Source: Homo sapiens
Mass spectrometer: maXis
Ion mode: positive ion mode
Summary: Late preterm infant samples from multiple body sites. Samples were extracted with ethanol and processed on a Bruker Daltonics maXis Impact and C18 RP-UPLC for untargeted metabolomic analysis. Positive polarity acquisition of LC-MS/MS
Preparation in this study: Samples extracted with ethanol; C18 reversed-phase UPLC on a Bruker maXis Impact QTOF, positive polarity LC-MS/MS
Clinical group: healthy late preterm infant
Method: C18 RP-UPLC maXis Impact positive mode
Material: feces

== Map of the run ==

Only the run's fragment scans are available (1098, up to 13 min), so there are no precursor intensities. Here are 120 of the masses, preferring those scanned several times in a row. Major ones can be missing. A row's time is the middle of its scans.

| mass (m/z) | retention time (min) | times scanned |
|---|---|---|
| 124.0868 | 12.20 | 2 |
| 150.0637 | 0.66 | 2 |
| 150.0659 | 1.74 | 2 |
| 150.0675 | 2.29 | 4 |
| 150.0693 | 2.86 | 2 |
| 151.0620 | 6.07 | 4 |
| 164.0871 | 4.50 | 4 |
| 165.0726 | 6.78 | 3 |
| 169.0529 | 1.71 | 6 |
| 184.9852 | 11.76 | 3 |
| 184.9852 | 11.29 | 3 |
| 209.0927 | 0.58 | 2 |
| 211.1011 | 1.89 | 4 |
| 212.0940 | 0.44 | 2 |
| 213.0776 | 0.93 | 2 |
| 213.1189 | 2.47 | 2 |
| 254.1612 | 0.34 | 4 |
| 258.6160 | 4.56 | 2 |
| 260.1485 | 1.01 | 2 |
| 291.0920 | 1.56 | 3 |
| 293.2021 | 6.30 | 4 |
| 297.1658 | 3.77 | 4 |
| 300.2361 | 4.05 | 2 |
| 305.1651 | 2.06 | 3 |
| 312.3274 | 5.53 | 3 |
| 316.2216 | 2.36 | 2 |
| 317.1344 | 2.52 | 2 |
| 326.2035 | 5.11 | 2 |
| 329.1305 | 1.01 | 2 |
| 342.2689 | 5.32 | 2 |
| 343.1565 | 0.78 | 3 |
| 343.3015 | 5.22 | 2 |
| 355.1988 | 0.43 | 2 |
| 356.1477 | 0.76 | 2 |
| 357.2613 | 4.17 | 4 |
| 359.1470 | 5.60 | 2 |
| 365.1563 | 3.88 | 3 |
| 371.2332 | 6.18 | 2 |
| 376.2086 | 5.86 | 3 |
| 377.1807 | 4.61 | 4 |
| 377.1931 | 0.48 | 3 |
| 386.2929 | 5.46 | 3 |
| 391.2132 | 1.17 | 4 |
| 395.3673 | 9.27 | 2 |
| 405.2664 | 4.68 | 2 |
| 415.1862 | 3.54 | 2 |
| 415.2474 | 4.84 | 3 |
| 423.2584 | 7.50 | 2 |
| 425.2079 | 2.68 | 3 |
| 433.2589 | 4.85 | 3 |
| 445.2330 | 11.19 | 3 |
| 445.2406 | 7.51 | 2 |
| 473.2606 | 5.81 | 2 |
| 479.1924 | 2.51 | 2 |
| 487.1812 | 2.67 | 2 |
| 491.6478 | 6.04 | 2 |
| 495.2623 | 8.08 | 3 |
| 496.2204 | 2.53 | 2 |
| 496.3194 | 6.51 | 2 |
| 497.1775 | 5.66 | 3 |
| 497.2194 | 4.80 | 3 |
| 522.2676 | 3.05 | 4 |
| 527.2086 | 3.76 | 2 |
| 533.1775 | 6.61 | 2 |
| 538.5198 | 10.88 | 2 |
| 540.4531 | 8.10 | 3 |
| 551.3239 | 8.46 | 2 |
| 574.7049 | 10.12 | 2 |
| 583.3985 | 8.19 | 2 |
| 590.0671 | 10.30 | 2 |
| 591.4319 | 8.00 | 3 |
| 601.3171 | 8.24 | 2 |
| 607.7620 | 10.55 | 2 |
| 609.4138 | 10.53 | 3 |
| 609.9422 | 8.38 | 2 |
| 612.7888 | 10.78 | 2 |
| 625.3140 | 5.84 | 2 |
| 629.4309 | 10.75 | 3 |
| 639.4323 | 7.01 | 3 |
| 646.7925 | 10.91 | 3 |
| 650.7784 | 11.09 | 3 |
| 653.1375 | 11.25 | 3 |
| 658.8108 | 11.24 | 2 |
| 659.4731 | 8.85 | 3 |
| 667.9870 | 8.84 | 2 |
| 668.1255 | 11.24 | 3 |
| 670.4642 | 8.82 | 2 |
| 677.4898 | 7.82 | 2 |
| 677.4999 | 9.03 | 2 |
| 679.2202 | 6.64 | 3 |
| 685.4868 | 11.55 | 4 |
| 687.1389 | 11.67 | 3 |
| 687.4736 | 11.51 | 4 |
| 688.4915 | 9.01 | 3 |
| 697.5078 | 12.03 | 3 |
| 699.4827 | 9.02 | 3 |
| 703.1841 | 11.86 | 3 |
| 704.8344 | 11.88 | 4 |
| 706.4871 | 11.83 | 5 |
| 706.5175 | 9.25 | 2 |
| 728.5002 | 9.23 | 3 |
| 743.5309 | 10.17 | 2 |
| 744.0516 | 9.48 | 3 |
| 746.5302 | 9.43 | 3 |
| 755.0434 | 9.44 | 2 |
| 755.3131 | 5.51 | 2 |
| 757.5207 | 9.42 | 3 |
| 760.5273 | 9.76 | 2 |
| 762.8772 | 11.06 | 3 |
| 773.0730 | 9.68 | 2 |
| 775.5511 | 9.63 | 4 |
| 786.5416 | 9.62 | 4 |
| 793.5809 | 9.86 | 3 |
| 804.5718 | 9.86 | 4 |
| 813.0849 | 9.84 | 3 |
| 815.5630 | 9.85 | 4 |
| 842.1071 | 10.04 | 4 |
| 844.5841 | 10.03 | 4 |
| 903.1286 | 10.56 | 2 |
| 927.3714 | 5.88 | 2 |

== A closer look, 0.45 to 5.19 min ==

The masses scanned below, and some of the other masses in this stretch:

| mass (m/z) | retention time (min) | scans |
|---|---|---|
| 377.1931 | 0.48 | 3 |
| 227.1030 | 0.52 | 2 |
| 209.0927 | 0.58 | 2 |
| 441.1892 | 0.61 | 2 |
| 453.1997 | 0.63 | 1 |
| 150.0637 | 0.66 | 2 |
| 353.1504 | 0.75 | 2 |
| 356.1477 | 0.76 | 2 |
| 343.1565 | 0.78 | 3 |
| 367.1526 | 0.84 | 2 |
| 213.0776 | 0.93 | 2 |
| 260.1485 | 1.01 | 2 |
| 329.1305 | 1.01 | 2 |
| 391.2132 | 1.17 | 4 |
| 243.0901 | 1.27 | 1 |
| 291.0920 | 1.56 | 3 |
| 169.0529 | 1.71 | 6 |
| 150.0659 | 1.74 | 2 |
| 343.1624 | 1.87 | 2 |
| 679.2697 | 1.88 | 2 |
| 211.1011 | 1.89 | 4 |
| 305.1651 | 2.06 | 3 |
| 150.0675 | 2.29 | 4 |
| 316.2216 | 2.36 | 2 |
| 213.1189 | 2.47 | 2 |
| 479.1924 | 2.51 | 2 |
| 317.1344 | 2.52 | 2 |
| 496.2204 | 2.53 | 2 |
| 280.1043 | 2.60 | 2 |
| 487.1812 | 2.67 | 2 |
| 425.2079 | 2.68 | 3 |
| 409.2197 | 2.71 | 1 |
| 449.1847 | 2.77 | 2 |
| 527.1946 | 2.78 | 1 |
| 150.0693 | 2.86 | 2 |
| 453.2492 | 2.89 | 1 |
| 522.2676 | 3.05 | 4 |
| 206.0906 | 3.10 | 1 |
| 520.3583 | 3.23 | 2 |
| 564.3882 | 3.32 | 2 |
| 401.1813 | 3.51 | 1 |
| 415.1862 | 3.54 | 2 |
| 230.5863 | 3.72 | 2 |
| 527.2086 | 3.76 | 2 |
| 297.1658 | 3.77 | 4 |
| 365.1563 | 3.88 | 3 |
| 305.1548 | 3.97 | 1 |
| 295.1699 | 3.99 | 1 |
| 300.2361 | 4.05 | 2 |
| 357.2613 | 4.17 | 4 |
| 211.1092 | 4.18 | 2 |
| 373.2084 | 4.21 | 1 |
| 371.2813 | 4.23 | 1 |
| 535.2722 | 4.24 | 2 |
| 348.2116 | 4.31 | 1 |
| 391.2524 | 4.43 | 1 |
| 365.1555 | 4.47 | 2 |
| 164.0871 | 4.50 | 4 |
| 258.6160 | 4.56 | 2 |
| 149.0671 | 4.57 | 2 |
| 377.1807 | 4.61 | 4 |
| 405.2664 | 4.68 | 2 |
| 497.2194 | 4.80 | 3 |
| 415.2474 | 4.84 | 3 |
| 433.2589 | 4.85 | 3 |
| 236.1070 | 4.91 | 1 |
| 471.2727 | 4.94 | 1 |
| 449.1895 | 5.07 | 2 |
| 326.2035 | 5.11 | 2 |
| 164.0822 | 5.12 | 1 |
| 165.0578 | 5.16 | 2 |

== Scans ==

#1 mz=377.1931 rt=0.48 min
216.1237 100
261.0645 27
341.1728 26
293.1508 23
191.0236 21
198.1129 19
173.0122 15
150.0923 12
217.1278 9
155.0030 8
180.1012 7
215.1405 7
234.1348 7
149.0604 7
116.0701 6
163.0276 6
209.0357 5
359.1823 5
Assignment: C16H29N2O8+; most likely C16H28N2O8 as [M+H]+. No structure assigned.
Ranked candidates for C16H28N2O8 [M+H]+: 0.14 CC(C)C(NCC(=O)C(O)C(O)C(O)CO)C(=O)N1CCCC1C(=O)O (in silico) | 0.86 none of these
Fragment ions: m/z 116.0701 C5H10NO2+ | m/z 149.0604 C9H9O2+ | m/z 150.0923 C9H12NO+ | m/z 180.1012 C10H14NO2+ | m/z 198.1129 C10H16NO3+ | m/z 215.1405 C10H19N2O3+ | m/z 216.1237 C10H18NO4+ | m/z 234.1348 C10H20NO5+ | m/z 293.1508 C15H21N2O4+ | m/z 341.1728 C16H25N2O6+ (2 H2O lost) | m/z 359.1823 C16H27N2O7+ (H2O lost)

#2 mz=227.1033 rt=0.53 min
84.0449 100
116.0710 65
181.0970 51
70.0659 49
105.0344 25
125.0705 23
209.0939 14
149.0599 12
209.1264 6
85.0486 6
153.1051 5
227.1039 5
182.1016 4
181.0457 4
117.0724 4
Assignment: [M+H]+ of PyroGlu-Pro (C10H14N2O4); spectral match. O=C1CCC(C(=O)N2CCCC2C(=O)O)N1.
Fragment ions: m/z 70.0659 C4H8N+ pyrrolinium (proline/pyrrolidine immonium) | m/z 84.0449 C4H6NO+ (piece *C1CCC(=O)N1) | m/z 116.0710 C5H10NO2+ | m/z 125.0705 C6H9N2O+ | m/z 181.0970 C9H13N2O2+ (CH2O2 lost) | m/z 209.0939 C10H13N2O3+ (H2O lost) | m/z 227.1039 precursor

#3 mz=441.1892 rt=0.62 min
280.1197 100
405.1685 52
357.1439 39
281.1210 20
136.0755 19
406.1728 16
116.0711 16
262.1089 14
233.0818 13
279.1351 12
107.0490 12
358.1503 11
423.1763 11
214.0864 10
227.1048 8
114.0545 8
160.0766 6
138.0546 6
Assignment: C20H29N2O9+; most likely C20H28N2O9 as [M+H]+. No structure assigned.
Ranked candidates for C20H28N2O9 [M+H]+: 0.07 O=C(CNC(Cc1ccc(O)cc1)C(=O)N1CCCC1C(=O)O)C(O)C(O)C(O)CO (in silico) | 0.06 O=C(O)C1CCCN1C(=O)C(Cc1ccc(O)cc1)NCC1(O)OC(CO)C(O)C1O (in silico) | 0.87 none of these
Fragment ions: m/z 107.0490 C7H7O+ | m/z 114.0545 C5H8NO2+ | m/z 116.0711 C5H10NO2+ | m/z 136.0755 C8H10NO+ | m/z 138.0546 C7H8NO2+ | m/z 160.0766 C10H10NO+ | m/z 214.0864 C13H12NO2+ | m/z 233.0818 C13H13O4+ | m/z 262.1089 C14H16NO4+ | m/z 279.1351 C14H19N2O4+ | m/z 280.1197 C14H18NO5+ | m/z 357.1439 C19H21N2O5+ | m/z 358.1503 C16H24NO8+ (C4H5NO lost) | m/z 405.1685 C20H25N2O7+ (2 H2O lost) | m/z 423.1763 C20H27N2O8+ (H2O lost)

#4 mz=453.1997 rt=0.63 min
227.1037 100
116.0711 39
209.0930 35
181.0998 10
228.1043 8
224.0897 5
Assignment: Composition C20H29N4O8+; not identified further.
Fragment ions: m/z 116.0711 C5H10NO2+ | m/z 181.0998 C14H13+ | m/z 209.0930 C10H13N2O3+ | m/z 227.1037 C10H15N2O4+

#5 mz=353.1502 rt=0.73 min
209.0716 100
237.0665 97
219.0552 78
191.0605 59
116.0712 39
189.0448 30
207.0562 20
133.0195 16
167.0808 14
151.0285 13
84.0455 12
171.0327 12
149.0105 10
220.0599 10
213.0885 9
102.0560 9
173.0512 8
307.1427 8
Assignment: Level 4: C20H20N2O4 | [M+H]+.
Fragment ions: m/z 84.0455 C4H6NO+ | m/z 102.0560 C4H8NO2+ | m/z 116.0712 C5H10NO2+ | m/z 167.0808 C8H11N2O2+ | m/z 191.0605 C13H7N2+ | m/z 207.0562 C13H7N2O+ | m/z 209.0716 C13H9N2O+ | m/z 213.0885 C9H13N2O4+ | m/z 237.0665 C14H9N2O2+ | m/z 307.1427 C19H19N2O2+ (CH2O2 lost)

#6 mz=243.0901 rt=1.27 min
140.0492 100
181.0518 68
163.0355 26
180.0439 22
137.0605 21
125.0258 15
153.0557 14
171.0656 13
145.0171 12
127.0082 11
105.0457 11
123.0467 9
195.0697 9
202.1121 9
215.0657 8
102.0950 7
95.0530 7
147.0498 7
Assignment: Formula candidates: C11H16ClN2O2+, score 0.20. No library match.

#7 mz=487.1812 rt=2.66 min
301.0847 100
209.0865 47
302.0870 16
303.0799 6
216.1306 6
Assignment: Ion formula probably C22H31O12+. This ion alone may not settle the call. Much of the strong signal is not assigned to this ion.

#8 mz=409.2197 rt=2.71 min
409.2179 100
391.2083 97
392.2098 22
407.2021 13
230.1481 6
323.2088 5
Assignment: Neutral losses: H2O to 391.2083. Formula candidates: C21H28F3N4O+, score 0.27. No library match.

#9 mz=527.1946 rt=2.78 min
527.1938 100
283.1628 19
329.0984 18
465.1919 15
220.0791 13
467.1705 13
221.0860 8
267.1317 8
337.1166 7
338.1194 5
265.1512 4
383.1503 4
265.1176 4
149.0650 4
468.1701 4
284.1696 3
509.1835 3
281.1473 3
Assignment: Neutral losses: H2O to 509.1835, C2H4O2 to 467.1705. Formula: undetermined. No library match.

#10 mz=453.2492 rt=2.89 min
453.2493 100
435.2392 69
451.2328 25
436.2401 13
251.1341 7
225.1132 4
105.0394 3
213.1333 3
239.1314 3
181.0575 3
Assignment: Neutral losses: H2O to 435.2392. Formula candidates: C26H31F2N4O+, score 0.13. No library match.

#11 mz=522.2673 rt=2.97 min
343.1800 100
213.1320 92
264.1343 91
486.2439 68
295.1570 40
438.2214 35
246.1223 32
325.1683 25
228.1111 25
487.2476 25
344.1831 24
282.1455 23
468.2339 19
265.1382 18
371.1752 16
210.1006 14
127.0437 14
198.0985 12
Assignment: Neutral losses: 2 H2O to 486.2439, 3 H2O to 468.2339. Formula: undetermined. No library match.

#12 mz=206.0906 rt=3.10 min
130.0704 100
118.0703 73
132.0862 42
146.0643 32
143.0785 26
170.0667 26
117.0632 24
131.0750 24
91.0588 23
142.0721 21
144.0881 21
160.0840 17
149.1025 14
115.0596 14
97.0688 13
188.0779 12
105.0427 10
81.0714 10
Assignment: Neutral losses: CH2O2 to 160.0840. Small ions: 81.0714 C6H9+. Formula: undetermined. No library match.

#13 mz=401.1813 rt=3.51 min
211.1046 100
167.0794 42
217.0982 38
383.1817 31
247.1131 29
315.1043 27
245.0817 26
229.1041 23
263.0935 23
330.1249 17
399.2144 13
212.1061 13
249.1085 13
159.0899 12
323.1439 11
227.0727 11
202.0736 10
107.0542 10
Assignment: Formula candidates: C20H25N4O5+, score 0.09. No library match.

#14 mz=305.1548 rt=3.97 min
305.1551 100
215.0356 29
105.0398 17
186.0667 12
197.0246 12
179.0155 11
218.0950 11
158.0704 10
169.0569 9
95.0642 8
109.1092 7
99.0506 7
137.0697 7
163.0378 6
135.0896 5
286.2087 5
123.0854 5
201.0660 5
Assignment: Ion formula probably C19H22NaO2+. This ion alone may not settle the call.

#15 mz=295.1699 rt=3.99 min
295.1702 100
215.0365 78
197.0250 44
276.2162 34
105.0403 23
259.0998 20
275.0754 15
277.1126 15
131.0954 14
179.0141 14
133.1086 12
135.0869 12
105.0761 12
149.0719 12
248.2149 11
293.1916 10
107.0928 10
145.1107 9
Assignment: Formula: undetermined. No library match.

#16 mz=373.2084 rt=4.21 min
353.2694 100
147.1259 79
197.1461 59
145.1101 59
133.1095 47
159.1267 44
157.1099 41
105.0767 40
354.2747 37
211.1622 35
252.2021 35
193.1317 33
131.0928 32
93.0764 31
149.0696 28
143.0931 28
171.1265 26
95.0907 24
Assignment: Small ions: 147.1259 C5H15N4O+. Formula: undetermined. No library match.

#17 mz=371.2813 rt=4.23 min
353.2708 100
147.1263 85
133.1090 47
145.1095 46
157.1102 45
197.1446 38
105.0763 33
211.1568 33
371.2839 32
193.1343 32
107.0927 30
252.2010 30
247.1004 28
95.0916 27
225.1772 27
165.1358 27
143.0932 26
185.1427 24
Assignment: Neutral losses: H2O to 353.2708. Formula: undetermined. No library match.

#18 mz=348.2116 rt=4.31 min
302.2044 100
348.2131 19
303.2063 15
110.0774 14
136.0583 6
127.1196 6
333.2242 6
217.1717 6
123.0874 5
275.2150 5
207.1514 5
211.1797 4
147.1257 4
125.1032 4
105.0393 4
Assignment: Neutral losses: CH2O2 to 302.2044. Formula candidates: C15H30N3O6+, score 0.18. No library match.

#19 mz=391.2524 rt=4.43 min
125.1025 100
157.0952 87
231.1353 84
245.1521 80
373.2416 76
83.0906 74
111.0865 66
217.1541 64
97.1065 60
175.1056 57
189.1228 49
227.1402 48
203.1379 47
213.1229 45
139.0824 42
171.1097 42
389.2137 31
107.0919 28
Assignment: Neutral losses: H2O to 373.2416. Formula: undetermined. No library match.

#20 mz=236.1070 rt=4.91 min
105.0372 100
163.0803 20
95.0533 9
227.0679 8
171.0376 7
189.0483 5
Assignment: Formula candidates: C8H18N3O3S+, score 0.09. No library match.

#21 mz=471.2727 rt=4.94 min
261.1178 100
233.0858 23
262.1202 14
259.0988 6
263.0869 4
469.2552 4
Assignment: Ion formula probably C26H40NaO6+. This ion alone may not settle the call. Much of the strong signal is not assigned to this ion.

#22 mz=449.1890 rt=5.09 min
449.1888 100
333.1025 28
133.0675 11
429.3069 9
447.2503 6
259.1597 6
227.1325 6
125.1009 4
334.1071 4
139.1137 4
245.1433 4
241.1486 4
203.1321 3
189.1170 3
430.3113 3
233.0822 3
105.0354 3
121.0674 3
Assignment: Small ions: 139.1137 C9H15O+. Formula: undetermined. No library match.

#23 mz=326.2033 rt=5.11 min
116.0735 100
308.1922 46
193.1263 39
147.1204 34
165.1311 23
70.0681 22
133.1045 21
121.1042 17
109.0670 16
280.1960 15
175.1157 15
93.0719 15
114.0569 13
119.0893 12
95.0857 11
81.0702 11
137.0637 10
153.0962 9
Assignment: Neutral losses: H2O to 308.1922, CH2O2 to 280.1960. Small ions: 114.0569 C5H8NO2+, 93.0719 C7H9+. Formula: undetermined. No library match.

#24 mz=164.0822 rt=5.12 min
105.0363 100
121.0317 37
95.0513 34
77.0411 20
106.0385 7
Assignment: Ion formula probably C8H10N3O+. Much of the strong signal is not assigned to this ion.

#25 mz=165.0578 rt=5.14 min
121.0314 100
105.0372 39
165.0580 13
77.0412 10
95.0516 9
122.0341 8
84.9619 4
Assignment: Neutral losses: C2H4O2 to 105.0372. Formula candidates: C6H13O3S+, score 0.30. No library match.

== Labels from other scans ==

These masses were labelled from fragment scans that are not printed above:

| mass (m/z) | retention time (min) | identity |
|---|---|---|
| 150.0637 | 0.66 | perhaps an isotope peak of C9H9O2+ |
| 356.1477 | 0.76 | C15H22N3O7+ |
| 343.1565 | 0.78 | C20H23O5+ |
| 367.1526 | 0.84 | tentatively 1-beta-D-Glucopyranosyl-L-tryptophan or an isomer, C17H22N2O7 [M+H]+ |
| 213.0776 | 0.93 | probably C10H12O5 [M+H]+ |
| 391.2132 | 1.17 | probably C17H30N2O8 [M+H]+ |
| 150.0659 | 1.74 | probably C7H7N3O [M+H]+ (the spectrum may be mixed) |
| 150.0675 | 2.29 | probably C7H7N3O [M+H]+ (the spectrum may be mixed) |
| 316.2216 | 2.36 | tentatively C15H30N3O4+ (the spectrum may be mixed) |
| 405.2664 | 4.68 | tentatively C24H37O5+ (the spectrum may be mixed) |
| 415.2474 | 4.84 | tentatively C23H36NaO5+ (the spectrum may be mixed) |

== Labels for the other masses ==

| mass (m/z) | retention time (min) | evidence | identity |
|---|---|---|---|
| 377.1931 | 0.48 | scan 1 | probably C16H28N2O8 [M+H]+ |
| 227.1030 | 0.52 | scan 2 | putatively PyroGlu-Pro, C10H14N2O4 [M+H]+ |
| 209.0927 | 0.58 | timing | probably [M+H-H2O]+ of the molecule that gives 227.1030 (putatively PyroGlu-Pro) |
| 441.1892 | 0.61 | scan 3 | probably C20H28N2O9 [M+H]+ |
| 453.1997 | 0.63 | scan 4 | C20H29N4O8+ |
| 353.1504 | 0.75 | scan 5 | probably C20H20N2O4 [M+H]+ |
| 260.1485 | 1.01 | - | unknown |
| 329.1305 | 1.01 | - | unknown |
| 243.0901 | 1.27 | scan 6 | unknown |
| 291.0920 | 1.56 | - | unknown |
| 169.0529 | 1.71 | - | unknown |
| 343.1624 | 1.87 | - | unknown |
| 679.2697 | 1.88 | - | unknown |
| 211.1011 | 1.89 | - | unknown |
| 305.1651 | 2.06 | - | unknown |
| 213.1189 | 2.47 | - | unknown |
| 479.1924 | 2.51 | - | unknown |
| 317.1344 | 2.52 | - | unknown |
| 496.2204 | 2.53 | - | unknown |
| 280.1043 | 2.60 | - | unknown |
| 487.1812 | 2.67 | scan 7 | tentatively C22H31O12+ (the spectrum may be mixed) |
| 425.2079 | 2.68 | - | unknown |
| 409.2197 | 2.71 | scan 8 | unknown |
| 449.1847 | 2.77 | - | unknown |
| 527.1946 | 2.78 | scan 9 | unknown |
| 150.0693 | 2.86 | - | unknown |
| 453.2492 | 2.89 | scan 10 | unknown |
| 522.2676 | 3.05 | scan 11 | unknown |
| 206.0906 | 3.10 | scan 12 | unknown |
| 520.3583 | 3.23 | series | likely a PEG-type polymer or detergent, in a series 44.026 Da apart in neutral mass |
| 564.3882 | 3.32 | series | likely a PEG-type polymer or detergent, in a series 44.026 Da apart in neutral mass |
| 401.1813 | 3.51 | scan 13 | unknown |
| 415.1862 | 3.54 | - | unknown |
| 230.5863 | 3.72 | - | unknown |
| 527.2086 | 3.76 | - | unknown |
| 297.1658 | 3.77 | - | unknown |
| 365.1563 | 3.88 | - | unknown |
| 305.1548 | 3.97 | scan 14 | tentatively C19H22NaO2+ |
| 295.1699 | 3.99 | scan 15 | unknown |
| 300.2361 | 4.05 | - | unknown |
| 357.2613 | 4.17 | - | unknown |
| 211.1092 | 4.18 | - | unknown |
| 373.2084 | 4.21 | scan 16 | unknown |
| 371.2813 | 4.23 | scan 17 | unknown |
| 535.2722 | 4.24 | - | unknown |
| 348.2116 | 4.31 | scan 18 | unknown |
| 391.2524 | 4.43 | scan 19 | unknown |
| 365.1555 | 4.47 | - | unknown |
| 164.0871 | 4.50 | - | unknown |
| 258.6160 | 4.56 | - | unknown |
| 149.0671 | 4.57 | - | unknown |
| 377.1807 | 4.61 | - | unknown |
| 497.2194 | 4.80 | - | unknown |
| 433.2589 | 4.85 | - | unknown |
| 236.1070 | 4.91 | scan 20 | unknown |
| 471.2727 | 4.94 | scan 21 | tentatively C26H40NaO6+ (the spectrum may be mixed) |
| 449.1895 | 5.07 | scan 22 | unknown |
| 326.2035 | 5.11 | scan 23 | unknown |
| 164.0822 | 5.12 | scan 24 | tentatively C8H10N3O+ (the spectrum may be mixed) |
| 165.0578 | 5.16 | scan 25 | unknown |

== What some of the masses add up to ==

- At 0.52 min, 2 masses probably come from one molecule, putatively PyroGlu-Pro (C10H14N2O4): 227.1030 [M+H]+ and 209.0927 [M+H-H2O]+.